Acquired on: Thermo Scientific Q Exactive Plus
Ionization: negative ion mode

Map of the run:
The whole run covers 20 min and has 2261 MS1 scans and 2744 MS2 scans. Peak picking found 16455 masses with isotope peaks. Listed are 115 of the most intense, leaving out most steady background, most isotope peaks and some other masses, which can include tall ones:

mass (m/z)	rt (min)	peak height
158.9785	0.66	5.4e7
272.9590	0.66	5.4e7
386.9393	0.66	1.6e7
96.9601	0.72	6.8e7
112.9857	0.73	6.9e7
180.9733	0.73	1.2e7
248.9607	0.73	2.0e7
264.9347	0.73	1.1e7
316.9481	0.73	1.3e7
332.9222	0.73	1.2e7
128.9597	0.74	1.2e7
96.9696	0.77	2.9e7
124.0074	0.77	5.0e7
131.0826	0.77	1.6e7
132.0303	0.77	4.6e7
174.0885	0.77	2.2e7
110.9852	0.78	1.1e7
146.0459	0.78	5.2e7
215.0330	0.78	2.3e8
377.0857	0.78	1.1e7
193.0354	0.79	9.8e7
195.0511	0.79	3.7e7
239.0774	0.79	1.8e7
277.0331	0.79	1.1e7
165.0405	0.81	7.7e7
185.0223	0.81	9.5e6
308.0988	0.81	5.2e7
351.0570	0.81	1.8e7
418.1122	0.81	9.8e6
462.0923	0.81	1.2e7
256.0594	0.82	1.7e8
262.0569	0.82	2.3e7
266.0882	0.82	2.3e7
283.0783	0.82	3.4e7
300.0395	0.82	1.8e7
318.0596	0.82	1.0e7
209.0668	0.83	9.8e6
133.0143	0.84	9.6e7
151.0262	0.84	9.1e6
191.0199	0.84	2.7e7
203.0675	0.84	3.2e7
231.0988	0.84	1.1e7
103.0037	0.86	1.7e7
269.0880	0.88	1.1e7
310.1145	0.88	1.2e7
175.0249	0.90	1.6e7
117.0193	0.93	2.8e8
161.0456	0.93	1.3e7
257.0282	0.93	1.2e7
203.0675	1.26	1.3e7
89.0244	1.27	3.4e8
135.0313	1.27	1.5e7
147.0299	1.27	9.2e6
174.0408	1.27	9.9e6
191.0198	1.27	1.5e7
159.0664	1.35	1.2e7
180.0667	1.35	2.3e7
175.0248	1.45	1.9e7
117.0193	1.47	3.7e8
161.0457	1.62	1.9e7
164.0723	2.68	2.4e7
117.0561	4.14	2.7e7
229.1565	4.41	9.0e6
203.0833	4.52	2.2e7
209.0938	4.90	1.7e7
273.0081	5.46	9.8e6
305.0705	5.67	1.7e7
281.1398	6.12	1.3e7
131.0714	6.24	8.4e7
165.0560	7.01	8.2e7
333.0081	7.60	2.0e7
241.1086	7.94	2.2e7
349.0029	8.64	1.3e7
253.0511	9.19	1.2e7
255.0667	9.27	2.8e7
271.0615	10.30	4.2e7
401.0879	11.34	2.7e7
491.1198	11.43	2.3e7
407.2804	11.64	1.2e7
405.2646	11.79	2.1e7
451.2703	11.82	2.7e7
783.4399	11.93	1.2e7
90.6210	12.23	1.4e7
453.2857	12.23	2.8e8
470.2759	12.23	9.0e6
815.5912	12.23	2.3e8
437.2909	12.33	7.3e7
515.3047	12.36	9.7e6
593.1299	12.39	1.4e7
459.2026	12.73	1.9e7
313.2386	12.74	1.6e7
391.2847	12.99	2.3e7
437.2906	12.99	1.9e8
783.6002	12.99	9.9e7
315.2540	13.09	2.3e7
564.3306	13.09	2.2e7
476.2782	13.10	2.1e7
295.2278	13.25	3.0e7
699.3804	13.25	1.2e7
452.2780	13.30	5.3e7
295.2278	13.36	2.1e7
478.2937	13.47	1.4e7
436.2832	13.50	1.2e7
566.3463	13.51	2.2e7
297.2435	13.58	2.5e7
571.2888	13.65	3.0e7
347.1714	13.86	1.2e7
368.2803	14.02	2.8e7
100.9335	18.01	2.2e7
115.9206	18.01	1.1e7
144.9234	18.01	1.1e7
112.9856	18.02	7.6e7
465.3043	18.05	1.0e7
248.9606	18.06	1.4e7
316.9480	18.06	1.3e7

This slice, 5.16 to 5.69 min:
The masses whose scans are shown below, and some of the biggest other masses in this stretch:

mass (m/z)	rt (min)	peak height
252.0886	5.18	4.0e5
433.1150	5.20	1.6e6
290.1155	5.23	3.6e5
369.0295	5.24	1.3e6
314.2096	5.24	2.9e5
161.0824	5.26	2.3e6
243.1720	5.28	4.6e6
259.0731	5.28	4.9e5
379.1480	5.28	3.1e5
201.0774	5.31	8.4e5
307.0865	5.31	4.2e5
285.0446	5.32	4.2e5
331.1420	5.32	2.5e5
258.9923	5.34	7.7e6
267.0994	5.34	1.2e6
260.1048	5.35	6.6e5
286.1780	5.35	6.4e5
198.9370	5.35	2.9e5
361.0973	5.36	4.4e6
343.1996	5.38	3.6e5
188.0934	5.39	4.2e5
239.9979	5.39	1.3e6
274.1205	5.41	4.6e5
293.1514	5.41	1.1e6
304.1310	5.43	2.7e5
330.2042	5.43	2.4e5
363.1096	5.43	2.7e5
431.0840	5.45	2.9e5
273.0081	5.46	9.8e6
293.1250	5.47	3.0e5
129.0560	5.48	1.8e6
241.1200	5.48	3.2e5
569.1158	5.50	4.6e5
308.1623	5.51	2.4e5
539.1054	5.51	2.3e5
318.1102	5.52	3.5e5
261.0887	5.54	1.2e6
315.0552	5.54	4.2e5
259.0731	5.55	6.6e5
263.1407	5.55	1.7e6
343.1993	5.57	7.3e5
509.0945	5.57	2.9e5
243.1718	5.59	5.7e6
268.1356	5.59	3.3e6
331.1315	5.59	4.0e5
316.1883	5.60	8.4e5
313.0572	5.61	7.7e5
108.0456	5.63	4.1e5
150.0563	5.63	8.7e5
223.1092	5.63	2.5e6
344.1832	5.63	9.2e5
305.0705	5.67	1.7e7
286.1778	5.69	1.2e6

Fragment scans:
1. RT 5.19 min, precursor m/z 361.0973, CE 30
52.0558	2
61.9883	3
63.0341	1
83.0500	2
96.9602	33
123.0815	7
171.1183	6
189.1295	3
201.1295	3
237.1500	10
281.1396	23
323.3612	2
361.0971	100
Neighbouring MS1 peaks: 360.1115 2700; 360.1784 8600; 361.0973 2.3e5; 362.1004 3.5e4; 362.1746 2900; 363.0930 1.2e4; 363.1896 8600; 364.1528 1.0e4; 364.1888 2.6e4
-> Ion formula C15H21O8S-; adduct and structure open.
Peak formulas, by exact mass:
83.0500 C5H7O-
96.9602 HO4S-
123.0815 C8H11O-
171.1183 C13H15- (C2H6O8S lost)
189.1295 C13H17O- (C2H4O7S lost)
201.1295 C14H17O- (CH4O7S lost)
237.1500 C14H21O3- (CO5S lost)
281.1396 C15H21O5- (SO3 lost)
361.0971 C15H21O8S- (precursor)

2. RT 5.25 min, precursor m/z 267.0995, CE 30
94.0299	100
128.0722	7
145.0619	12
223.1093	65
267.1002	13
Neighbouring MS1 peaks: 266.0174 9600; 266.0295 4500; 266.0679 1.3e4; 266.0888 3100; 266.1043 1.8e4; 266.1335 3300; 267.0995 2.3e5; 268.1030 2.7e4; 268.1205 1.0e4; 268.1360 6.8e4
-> Ion C12H15N2O5-, likely [M-H]- of C12H16N2O5; structure open. Likely class: Carboxylic acids and derivatives.
Peak formulas, by exact mass:
94.0299 C5H4NO- (C7H11NO4 lost)
128.0722 C6H10NO2- (C6H5NO3 lost)
145.0619 C5H9N2O3- (C7H6O2 lost)
223.1093 C11H15N2O3- (CO2 lost)
267.1002 C12H15N2O5- (precursor)
Ranked candidates for C12H16N2O5 [M-H]-:
NC(CCCCn1cc(C(=O)O)ccc1=O)C(=O)O, p=18%
NC(CCCCn1c(C=O)ccc1C(=O)O)C(=O)O (in silico), p=15%
something else, p=67%

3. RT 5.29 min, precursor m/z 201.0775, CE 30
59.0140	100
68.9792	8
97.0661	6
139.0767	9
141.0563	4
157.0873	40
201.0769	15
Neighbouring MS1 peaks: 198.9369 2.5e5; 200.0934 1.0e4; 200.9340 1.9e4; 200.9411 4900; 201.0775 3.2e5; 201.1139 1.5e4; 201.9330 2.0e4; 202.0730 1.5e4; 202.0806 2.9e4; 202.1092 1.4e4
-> Ion C9H13O5-, likely [M-H]- of C9H14O5; structure open.
Peak formulas, by exact mass:
59.0140 C2H3O2- (C7H10O3 lost)
97.0661 C6H9O- (C3H4O4 lost)
139.0767 C8H11O2- (CH2O3 lost)
141.0563 C7H9O3- (C2H4O2 lost)
157.0873 C8H13O3- (CO2 lost)
201.0769 C9H13O5- (precursor)

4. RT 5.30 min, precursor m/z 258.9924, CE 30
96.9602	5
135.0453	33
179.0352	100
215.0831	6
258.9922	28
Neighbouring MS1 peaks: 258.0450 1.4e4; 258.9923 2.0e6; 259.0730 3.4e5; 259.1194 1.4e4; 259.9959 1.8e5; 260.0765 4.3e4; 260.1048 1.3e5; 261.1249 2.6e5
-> Ion C9H7O7S-, likely [M-H]- of C9H8O7S; structure open.
Peak formulas, by exact mass:
96.9602 HO4S- (C9H6O3 lost)
135.0453 C8H7O2- (CO5S lost)
179.0352 C9H7O4- (SO3 lost)
258.9922 C9H7O7S- (precursor)
Ranked candidates for C9H8O7S [M-H]-:
caffeic acid 3-sulfate, O=C(O)C=Cc1ccc(O)c(OS(=O)(=O)O)c1, p=17%
Caffeic acid 4-O-sulfate, O=C(O)C=Cc1ccc(OS(=O)(=O)O)c(O)c1, p=17%
something else, p=66%

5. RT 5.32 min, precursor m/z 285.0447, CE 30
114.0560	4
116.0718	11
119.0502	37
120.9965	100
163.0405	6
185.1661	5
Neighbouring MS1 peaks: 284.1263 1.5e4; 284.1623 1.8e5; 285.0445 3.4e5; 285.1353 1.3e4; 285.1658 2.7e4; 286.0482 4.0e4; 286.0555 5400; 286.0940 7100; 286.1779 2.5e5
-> Ion C12H13O6S-, likely [M-H]- of C12H14O6S; structure open.
Peak formulas, by exact mass:
119.0502 C8H7O- (C4H6O5S lost)
120.9965 C3H5O3S- (C9H8O3 lost)
163.0405 C9H7O3- (C3H6O3S lost)

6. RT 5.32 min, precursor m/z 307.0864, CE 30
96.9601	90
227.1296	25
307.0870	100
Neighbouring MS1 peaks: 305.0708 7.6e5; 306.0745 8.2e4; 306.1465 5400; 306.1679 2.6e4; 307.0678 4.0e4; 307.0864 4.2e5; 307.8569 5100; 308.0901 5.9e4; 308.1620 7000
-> Ion C12H19O7S-, likely [M-H]- of C12H20O7S; structure open.
Peak formulas, by exact mass:
96.9601 HO4S-
227.1296 C12H19O4- (SO3 lost)
307.0870 C12H19O7S- (precursor)
Ranked candidates for C12H20O7S [M-H]-:
11-sulfooxy-9,10-dihydrojasmonic acid, CC(CCCC1C(=O)CCC1CC(=O)O)OS(=O)(=O)O, p=8%
12-sulfooxy-9,10-dihydrojasmonic acid, O=C(O)CC1CCC(=O)C1CCCCCOS(=O)(=O)O, p=6%
something else, p=86%

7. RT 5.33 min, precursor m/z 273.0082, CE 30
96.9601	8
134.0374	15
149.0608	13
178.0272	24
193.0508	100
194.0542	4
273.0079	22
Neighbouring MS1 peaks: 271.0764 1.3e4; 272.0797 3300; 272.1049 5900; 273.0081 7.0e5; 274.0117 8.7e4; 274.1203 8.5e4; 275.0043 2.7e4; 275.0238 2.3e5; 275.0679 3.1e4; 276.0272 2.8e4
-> Ion C10H9O7S-, likely [M-H]- of C10H10O7S; structure open. Likely class: Cinnamic acids and derivatives.
Peak formulas, by exact mass:
96.9601 HO4S- (C10H8O3 lost)
134.0374 C8H6O2-•
149.0608 C9H9O2- (CO5S lost)
178.0272 C9H6O4-•
193.0508 C10H9O4- (SO3 lost)
273.0079 C10H9O7S- (precursor)
Ranked candidates for C10H10O7S [M-H]-:
ferulic acid 4-sulfate, COc1cc(C=CC(=O)O)ccc1OS(=O)(=O)O, p=48%
Isoferulic acid 3-sulfate, COc1ccc(C=CC(=O)O)cc1OS(=O)(=O)O, p=9%
something else, p=43%

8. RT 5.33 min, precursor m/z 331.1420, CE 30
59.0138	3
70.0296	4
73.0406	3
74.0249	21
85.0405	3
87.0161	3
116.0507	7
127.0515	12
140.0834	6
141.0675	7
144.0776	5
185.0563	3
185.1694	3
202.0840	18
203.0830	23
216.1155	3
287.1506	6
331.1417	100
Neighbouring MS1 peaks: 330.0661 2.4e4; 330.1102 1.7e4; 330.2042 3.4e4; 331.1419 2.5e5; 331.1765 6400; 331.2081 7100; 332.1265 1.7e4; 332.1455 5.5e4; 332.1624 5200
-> Ion C16H19N4O4-, likely [M-H]- of C16H20N4O4; structure open.
Peak formulas, by exact mass:
59.0138 C2H3O2-
70.0296 C3H4NO-
73.0406 C2H5N2O-
74.0249 C2H4NO2-
85.0405 C3H5N2O-
116.0507 C8H6N-
127.0515 C5H7N2O2-
140.0834 C6H10N3O- (C10H9NO3 lost)
141.0675 C6H9N2O2- (C10H10N2O2 lost)
144.0776 C5H10N3O2- (C11H9NO2 lost)
185.0563 C7H9N2O4- (C9H10N2 lost)
202.0840 C7H12N3O4- (C9H7N lost)
203.0830 C11H11N2O2- (C5H8N2O2 lost)
287.1506 C15H19N4O2- (CO2 lost)
331.1417 C16H19N4O4- (precursor)
Ranked candidates for C16H20N4O4 [M-H]-:
NC(=O)C(N)CCC(=O)NC(Cc1c[nH]c2ccccc12)C(=O)O, p=24%
CC(N)C(=O)NCC(=O)NC(Cc1c[nH]c2ccccc12)C(=O)O, p=15%
Glutaminyl-tryptophan, NC(=O)CCC(N)C(=O)NC(Cc1c[nH]c2ccccc12)C(=O)O, p=14%
CC(NC(=O)CN)C(=O)NC(Cc1c[nH]c2ccccc12)C(=O)O, p=7%
something else, p=40%

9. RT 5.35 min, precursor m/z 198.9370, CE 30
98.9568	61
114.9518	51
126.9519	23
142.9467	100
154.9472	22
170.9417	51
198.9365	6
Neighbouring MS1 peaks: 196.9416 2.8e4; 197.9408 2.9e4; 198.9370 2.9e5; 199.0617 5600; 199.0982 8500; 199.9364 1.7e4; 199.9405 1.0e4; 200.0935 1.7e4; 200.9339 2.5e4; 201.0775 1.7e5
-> Reads as inorganic or metal-containing ion.

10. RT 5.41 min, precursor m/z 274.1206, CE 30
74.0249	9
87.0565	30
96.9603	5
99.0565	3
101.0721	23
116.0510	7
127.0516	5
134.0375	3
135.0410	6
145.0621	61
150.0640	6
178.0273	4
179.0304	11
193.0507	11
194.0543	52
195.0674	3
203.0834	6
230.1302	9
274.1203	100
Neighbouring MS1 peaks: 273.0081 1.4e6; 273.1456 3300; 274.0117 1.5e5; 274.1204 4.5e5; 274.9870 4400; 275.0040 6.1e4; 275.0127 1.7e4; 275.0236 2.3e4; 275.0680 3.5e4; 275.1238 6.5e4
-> Ion formula probably C14H16N3O3-. Likely class: Carboxylic acids and derivatives.
Peak formulas, by exact mass:
74.0249 C2H4NO2-
87.0565 C3H7N2O- (C11H9NO2 lost)
99.0565 C4H7N2O- (C10H9NO2 lost)
101.0721 C4H9N2O- (C10H7NO2 lost)
116.0510 C8H6N- (C6H10N2O3 lost)
127.0516 C5H7N2O2- (C9H9NO lost)
145.0621 C5H9N2O3- (C9H7N lost)
203.0834 C11H11N2O2- (C3H5NO lost)
230.1302 C13H16N3O- (CO2 lost)
274.1203 C14H16N3O3- (precursor)

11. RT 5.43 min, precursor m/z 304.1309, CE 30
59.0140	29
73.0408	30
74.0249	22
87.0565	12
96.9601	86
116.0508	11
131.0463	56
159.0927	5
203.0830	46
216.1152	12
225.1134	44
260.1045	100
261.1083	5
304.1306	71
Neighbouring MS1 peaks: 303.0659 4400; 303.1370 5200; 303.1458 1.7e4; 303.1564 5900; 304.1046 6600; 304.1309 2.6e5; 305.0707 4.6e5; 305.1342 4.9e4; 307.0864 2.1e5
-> [M-H]- of C15H19N3O4; a weak lead is Thr-Trp, CC(O)C(N)C(=O)NC(Cc1c[nH]c2ccccc12)C(=O)O or something close to it.
Peak formulas, by exact mass:
59.0140 C2H3O2-
73.0408 C2H5N2O-
74.0249 C2H4NO2-
87.0565 C3H7N2O-
116.0508 C8H6N- (C7H12N2O4 lost)
131.0463 C4H7N2O3- (C11H11NO lost)
159.0927 C10H11N2- (C5H7NO4 lost)
203.0830 C11H11N2O2- (C4H7NO2 lost)
216.1152 C12H14N3O- (C3H4O3 lost)
260.1045 C13H14N3O3- (C2H4O lost)
304.1306 C15H18N3O4- (precursor)
Ranked candidates for C15H19N3O4 [M-H]-:
Thr-Trp, CC(O)C(N)C(=O)NC(Cc1c[nH]c2ccccc12)C(=O)O, p=48%
something else, p=52%

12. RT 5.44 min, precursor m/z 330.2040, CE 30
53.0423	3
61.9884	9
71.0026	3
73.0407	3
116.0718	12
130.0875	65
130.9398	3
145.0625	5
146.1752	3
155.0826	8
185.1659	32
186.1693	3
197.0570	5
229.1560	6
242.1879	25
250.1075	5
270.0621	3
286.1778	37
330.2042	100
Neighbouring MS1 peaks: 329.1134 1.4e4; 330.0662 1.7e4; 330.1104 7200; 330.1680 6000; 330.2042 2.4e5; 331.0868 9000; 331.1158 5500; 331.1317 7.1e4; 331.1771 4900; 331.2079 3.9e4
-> Ion formula C15H28N3O5-; adduct and structure open.
Peak formulas, by exact mass:
73.0407 C2H5N2O-
116.0718 C5H10NO2-
130.0875 C6H12NO2-
145.0625 C5H9N2O3- (C10H19NO2 lost)
155.0826 C7H11N2O2- (C8H17NO3 lost)
185.1659 C10H21N2O- (C5H7NO4 lost)
229.1560 C11H21N2O3- (C4H7NO2 lost)
242.1879 C12H24N3O2- (C3H4O3 lost)
286.1778 C13H24N3O4- (C2H4O lost)
330.2042 C15H28N3O5- (precursor)

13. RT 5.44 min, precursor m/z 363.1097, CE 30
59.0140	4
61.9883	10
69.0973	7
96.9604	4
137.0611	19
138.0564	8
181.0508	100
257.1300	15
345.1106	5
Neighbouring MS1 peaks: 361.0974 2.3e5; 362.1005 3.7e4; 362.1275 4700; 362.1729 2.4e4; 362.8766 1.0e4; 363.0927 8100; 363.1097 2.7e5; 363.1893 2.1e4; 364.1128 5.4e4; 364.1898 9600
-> Ion formula C18H19O8-; adduct and structure open.
Peak formulas, by exact mass:
59.0140 C2H3O2-
137.0611 C8H9O2-
181.0508 C9H9O4- (C9H10O4 lost)

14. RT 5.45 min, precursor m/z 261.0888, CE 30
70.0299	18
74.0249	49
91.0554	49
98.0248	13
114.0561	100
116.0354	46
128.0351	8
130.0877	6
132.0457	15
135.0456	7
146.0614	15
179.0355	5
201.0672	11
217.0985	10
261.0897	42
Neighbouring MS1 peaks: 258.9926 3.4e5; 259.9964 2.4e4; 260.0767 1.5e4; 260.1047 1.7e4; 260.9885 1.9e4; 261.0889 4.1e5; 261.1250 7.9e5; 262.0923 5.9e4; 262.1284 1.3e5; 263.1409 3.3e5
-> Ion formula C13H13N2O4-; adduct and structure open.
Peak formulas, by exact mass:
70.0299 C3H4NO- (C10H9NO3 lost)
74.0249 C2H4NO2- (C11H9NO2 lost)
91.0554 C7H7- (C6H6N2O4 lost)
98.0248 C4H4NO2- (C9H9NO2 lost)
114.0561 C5H8NO2- (C8H5NO2 lost)
116.0354 C4H6NO3- (C9H7NO lost)
128.0351 C5H6NO3- (C8H7NO lost)
132.0457 C8H6NO- (C5H7NO3 lost)
135.0456 C8H7O2- (C5H6N2O2 lost)
146.0614 C9H8NO- (C4H5NO3 lost)
179.0355 C9H7O4- (C4H6N2 lost)
201.0672 C11H9N2O2- (C2H4O2 lost)
217.0985 C12H13N2O2- (CO2 lost)
261.0897 C13H13N2O4- (precursor)

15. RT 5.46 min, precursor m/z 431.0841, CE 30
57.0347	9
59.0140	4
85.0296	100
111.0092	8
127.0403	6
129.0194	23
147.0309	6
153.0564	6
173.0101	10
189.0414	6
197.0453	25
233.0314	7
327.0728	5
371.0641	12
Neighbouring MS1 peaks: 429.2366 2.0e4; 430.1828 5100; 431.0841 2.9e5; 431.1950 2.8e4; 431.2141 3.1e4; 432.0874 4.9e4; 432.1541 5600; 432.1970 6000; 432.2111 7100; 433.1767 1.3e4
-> Ion formula probably C17H19O13-.
Peak formulas, by exact mass:
57.0347 C3H5O-
59.0140 C2H3O2-
85.0296 C4H5O2-
111.0092 C5H3O3-
127.0403 C6H7O3-
129.0194 C5H5O4-
147.0309 C5H7O5-
153.0564 C8H9O3-
173.0101 C6H5O6-
189.0414 C7H9O6-
197.0453 C9H9O5-
233.0314 C8H9O8- (C9H10O5 lost)
327.0728 C14H15O9- (C3H4O4 lost)
371.0641 C15H15O11- (C2H4O2 lost)

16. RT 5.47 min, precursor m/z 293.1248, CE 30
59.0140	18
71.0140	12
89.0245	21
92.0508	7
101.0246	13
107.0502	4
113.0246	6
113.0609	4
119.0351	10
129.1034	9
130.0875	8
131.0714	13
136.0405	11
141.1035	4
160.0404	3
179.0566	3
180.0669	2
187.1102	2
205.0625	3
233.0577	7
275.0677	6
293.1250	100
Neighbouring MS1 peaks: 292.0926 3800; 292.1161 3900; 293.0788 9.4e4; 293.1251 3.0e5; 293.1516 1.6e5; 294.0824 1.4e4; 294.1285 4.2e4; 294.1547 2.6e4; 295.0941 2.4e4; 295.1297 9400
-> Ion formula probably C12H21O8-.
Peak formulas, by exact mass:
59.0140 C2H3O2-
71.0140 C3H3O2-
89.0245 C3H5O3-
101.0246 C4H5O3- (C8H16O5 lost)
107.0502 C7H7O-
113.0246 C5H5O3- (C7H16O5 lost)
113.0609 C6H9O2- (C6H12O6 lost)
119.0351 C4H7O4- (C8H14O4 lost)
131.0714 C6H11O3- (C6H10O5 lost)
179.0566 C6H11O6- (C6H10O2 lost)
293.1250 C12H21O8- (precursor)
Ranked candidates for C12H22O8 [M-H]-:
CC1OCCC(OC2OC(CO)C(O)C(O)C2O)C1O, p=10%
OCC1CC(OC2CCC(O)C(CO)O2)C(O)C(O)O1, p=9%
OCC1OC(OCC2OCCC(O)C2O)CC(O)C1O, p=8%
OCC1CC(O)CC(OC2CC(O)C(O)C(CO)O2)O1, p=7%
something else, p=66%

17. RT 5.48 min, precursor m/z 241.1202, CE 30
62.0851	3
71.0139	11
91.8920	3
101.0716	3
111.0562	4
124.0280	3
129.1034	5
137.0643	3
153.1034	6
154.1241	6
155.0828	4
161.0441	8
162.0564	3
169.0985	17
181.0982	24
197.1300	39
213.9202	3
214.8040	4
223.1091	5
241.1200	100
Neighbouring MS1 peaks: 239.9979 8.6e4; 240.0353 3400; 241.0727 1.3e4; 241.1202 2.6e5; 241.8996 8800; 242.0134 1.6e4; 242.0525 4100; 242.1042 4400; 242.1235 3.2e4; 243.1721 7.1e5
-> Ion formula C11H17N2O4-; adduct and structure open.
Peak formulas, by exact mass:
71.0139 C3H3O2- (C8H14N2O2 lost)
101.0716 C4H9N2O- (C7H8O3 lost)
111.0562 C5H7N2O- (C6H10O3 lost)
129.1034 C6H13N2O- (C5H4O3 lost)
153.1034 C8H13N2O- (C3H4O3 lost)
154.1241 C9H16NO- (C2HNO3 lost)
155.0828 C7H11N2O2- (C4H6O2 lost)
162.0564 C9H8NO2-
169.0985 C8H13N2O2- (C3H4O2 lost)
181.0982 C9H13N2O2- (C2H4O2 lost)
197.1300 C10H17N2O2- (CO2 lost)
223.1091 C11H15N2O3- (H2O lost)
241.1200 C11H17N2O4- (precursor)

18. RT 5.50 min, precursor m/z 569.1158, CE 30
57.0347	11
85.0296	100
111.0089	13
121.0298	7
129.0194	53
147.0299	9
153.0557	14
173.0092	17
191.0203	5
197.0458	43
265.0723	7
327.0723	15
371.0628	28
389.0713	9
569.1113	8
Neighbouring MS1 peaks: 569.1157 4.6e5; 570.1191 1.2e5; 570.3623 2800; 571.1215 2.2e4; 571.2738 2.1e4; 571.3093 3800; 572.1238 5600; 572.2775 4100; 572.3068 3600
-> Ion formula C24H25O16-; adduct and structure open.
Peak formulas, by exact mass:
57.0347 C3H5O-
85.0296 C4H5O2-
111.0089 C5H3O3-
121.0298 C7H5O2-
129.0194 C5H5O4-
147.0299 C5H7O5-
153.0557 C8H9O3-
173.0092 C6H5O6-
191.0203 C6H7O7-
197.0458 C9H9O5-
265.0723 C13H13O6-
327.0723 C14H15O9-
371.0628 C15H15O11- (C9H10O5 lost)
389.0713 C15H17O12- (C9H8O4 lost)
569.1113 C24H25O16- (precursor)

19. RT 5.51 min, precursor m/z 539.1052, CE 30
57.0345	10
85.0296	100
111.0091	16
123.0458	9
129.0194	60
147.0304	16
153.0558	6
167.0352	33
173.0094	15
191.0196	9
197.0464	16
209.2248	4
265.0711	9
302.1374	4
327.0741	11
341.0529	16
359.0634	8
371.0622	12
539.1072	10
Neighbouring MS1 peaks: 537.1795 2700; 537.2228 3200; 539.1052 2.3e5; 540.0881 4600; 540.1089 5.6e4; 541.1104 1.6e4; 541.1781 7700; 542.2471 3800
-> Ion C23H23O15-, likely [M-H]- of C23H24O15; structure open.
Peak formulas, by exact mass:
57.0345 C3H5O-
85.0296 C4H5O2-
111.0091 C5H3O3-
123.0458 C7H7O2-
129.0194 C5H5O4-
147.0304 C5H7O5-
153.0558 C8H9O3-
167.0352 C8H7O4-
173.0094 C6H5O6-
191.0196 C6H7O7-
197.0464 C9H9O5-
265.0711 C13H13O6-
327.0741 C14H15O9-
341.0529 C14H13O10- (C9H10O5 lost)
359.0634 C14H15O11- (C9H8O4 lost)
371.0622 C15H15O11- (C8H8O4 lost)
539.1072 C23H23O15- (precursor)
Ranked candidates for C23H24O15 [M-H]-:
COc1cc(C(=O)OC(C(=O)O)C(O)C(O)C(OC(=O)c2cc(OC)c(O)c(OC)c2)C(=O)O)ccc1O (in silico), p=11%
something else, p=89%

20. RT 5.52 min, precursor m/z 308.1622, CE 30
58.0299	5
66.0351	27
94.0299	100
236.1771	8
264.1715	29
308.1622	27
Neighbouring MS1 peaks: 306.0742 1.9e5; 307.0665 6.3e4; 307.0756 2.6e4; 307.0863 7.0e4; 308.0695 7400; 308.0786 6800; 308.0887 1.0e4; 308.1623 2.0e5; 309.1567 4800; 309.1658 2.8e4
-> Ion formula probably C15H22N3O4-.
Peak formulas, by exact mass:
58.0299 C2H4NO-
66.0351 C4H4N-
94.0299 C5H4NO-
236.1771 C13H22N3O- (C2O3 lost)
264.1715 C14H22N3O2- (CO2 lost)
308.1622 C15H22N3O4- (precursor)

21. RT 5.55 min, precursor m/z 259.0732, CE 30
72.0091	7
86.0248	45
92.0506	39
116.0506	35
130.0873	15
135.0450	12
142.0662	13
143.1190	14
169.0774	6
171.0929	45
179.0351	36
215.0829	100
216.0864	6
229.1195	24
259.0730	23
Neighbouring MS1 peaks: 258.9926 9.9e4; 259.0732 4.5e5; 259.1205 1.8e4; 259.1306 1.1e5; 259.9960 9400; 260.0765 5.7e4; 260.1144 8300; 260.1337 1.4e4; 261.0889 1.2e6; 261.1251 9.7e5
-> Tentatively O=C(O)C1Cc2c([nH]c3ccccc23)C(C(=O)O)N1 (C13H12N2O4, [M-H]-).
Peak formulas, by exact mass:
72.0091 C2H2NO2- (C11H9NO2 lost)
86.0248 C3H4NO2- (C10H7NO2 lost)
92.0506 C6H6N- (C7H5NO4 lost)
116.0506 C8H6N- (C5H5NO4 lost)
135.0450 C8H7O2- (C5H4N2O2 lost)
142.0662 C10H8N- (C3H3NO4 lost)
169.0774 C11H9N2- (C2H2O4 lost)
171.0929 C11H11N2- (C2O4 lost)
179.0351 C9H7O4- (C4H4N2 lost)
215.0829 C12H11N2O2- (CO2 lost)
259.0730 C13H11N2O4- (precursor)
Ranked candidates for C13H12N2O4 [M-H]-:
O=C(O)C1Cc2c([nH]c3ccccc23)C(C(=O)O)N1, p=62%
something else, p=38%

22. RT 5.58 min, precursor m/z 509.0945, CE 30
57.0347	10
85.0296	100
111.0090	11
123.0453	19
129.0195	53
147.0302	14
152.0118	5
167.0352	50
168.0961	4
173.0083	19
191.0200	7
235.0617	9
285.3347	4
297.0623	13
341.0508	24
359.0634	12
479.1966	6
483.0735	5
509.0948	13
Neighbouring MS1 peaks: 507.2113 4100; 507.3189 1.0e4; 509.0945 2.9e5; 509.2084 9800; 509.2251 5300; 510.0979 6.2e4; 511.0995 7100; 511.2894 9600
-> Ion formula C22H21O14-; adduct and structure open.
Peak formulas, by exact mass:
57.0347 C3H5O-
85.0296 C4H5O2-
111.0090 C5H3O3-
123.0453 C7H7O2-
129.0195 C5H5O4-
147.0302 C5H7O5-
167.0352 C8H7O4-
173.0083 C6H5O6-
191.0200 C6H7O7-
235.0617 C12H11O5-
297.0623 C13H13O8-
341.0508 C14H13O10- (C8H8O4 lost)
359.0634 C14H15O11- (C8H6O3 lost)
509.0948 C22H21O14- (precursor)

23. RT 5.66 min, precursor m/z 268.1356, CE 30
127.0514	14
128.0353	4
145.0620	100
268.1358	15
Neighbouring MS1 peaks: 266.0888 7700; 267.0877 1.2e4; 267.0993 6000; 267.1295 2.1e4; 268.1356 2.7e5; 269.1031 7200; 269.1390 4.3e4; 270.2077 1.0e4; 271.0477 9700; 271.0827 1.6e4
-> Formula: undetermined. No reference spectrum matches.

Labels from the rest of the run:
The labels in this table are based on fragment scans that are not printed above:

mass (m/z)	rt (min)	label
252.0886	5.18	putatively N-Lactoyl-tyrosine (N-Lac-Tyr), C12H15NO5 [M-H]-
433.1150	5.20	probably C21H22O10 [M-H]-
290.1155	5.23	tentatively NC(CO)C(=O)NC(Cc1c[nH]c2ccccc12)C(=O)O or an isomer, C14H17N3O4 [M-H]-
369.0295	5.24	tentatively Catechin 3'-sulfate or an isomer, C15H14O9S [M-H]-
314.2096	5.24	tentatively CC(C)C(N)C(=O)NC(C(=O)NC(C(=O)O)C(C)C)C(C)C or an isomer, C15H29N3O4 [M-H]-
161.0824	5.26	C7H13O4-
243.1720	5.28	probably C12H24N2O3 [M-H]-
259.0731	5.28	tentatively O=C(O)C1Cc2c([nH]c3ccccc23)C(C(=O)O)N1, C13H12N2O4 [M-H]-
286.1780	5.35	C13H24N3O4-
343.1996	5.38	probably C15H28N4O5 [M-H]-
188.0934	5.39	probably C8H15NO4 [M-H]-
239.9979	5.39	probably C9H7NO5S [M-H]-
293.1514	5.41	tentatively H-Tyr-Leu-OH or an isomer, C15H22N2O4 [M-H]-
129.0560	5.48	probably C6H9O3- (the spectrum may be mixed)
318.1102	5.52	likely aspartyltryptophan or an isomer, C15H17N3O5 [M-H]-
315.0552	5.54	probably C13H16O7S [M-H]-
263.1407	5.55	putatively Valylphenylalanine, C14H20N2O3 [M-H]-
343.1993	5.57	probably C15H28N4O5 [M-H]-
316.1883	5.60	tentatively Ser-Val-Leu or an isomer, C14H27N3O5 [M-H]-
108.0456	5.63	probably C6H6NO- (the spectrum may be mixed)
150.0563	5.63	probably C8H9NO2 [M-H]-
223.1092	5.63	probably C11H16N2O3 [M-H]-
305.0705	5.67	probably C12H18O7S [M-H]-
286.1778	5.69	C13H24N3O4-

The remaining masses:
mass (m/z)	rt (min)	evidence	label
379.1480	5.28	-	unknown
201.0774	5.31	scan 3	probably C9H14O5 [M-H]-
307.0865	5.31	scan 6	probably C12H20O7S [M-H]-
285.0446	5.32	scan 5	probably C12H14O6S [M-H]-
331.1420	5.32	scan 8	probably C16H20N4O4 [M-H]-
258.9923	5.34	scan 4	probably C9H8O7S [M-H]-
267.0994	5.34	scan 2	probably C12H16N2O5 [M-H]-
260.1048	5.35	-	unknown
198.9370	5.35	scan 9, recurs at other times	probably an inorganic or metal-containing ion (perhaps background, or a peak's tail)
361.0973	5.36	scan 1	C15H21O8S-
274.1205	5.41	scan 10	tentatively C14H16N3O3-
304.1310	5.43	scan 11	tentatively Thr-Trp or an isomer, C15H19N3O4 [M-H]-
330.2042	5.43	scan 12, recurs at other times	C15H28N3O5- (perhaps background, or a peak's tail)
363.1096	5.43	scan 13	C18H19O8-
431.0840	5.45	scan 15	tentatively C17H19O13-
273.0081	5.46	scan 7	probably C10H10O7S [M-H]-
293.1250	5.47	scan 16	tentatively C12H21O8-
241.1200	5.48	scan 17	C11H17N2O4-
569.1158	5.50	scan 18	C24H25O16-
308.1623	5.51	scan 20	tentatively C15H22N3O4-
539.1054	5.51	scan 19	probably C23H24O15 [M-H]-
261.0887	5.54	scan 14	C13H13N2O4-
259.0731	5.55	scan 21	tentatively O=C(O)C1Cc2c([nH]c3ccccc23)C(C(=O)O)N1, C13H12N2O4 [M-H]-
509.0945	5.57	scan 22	C22H21O14-
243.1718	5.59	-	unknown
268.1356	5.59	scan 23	unknown
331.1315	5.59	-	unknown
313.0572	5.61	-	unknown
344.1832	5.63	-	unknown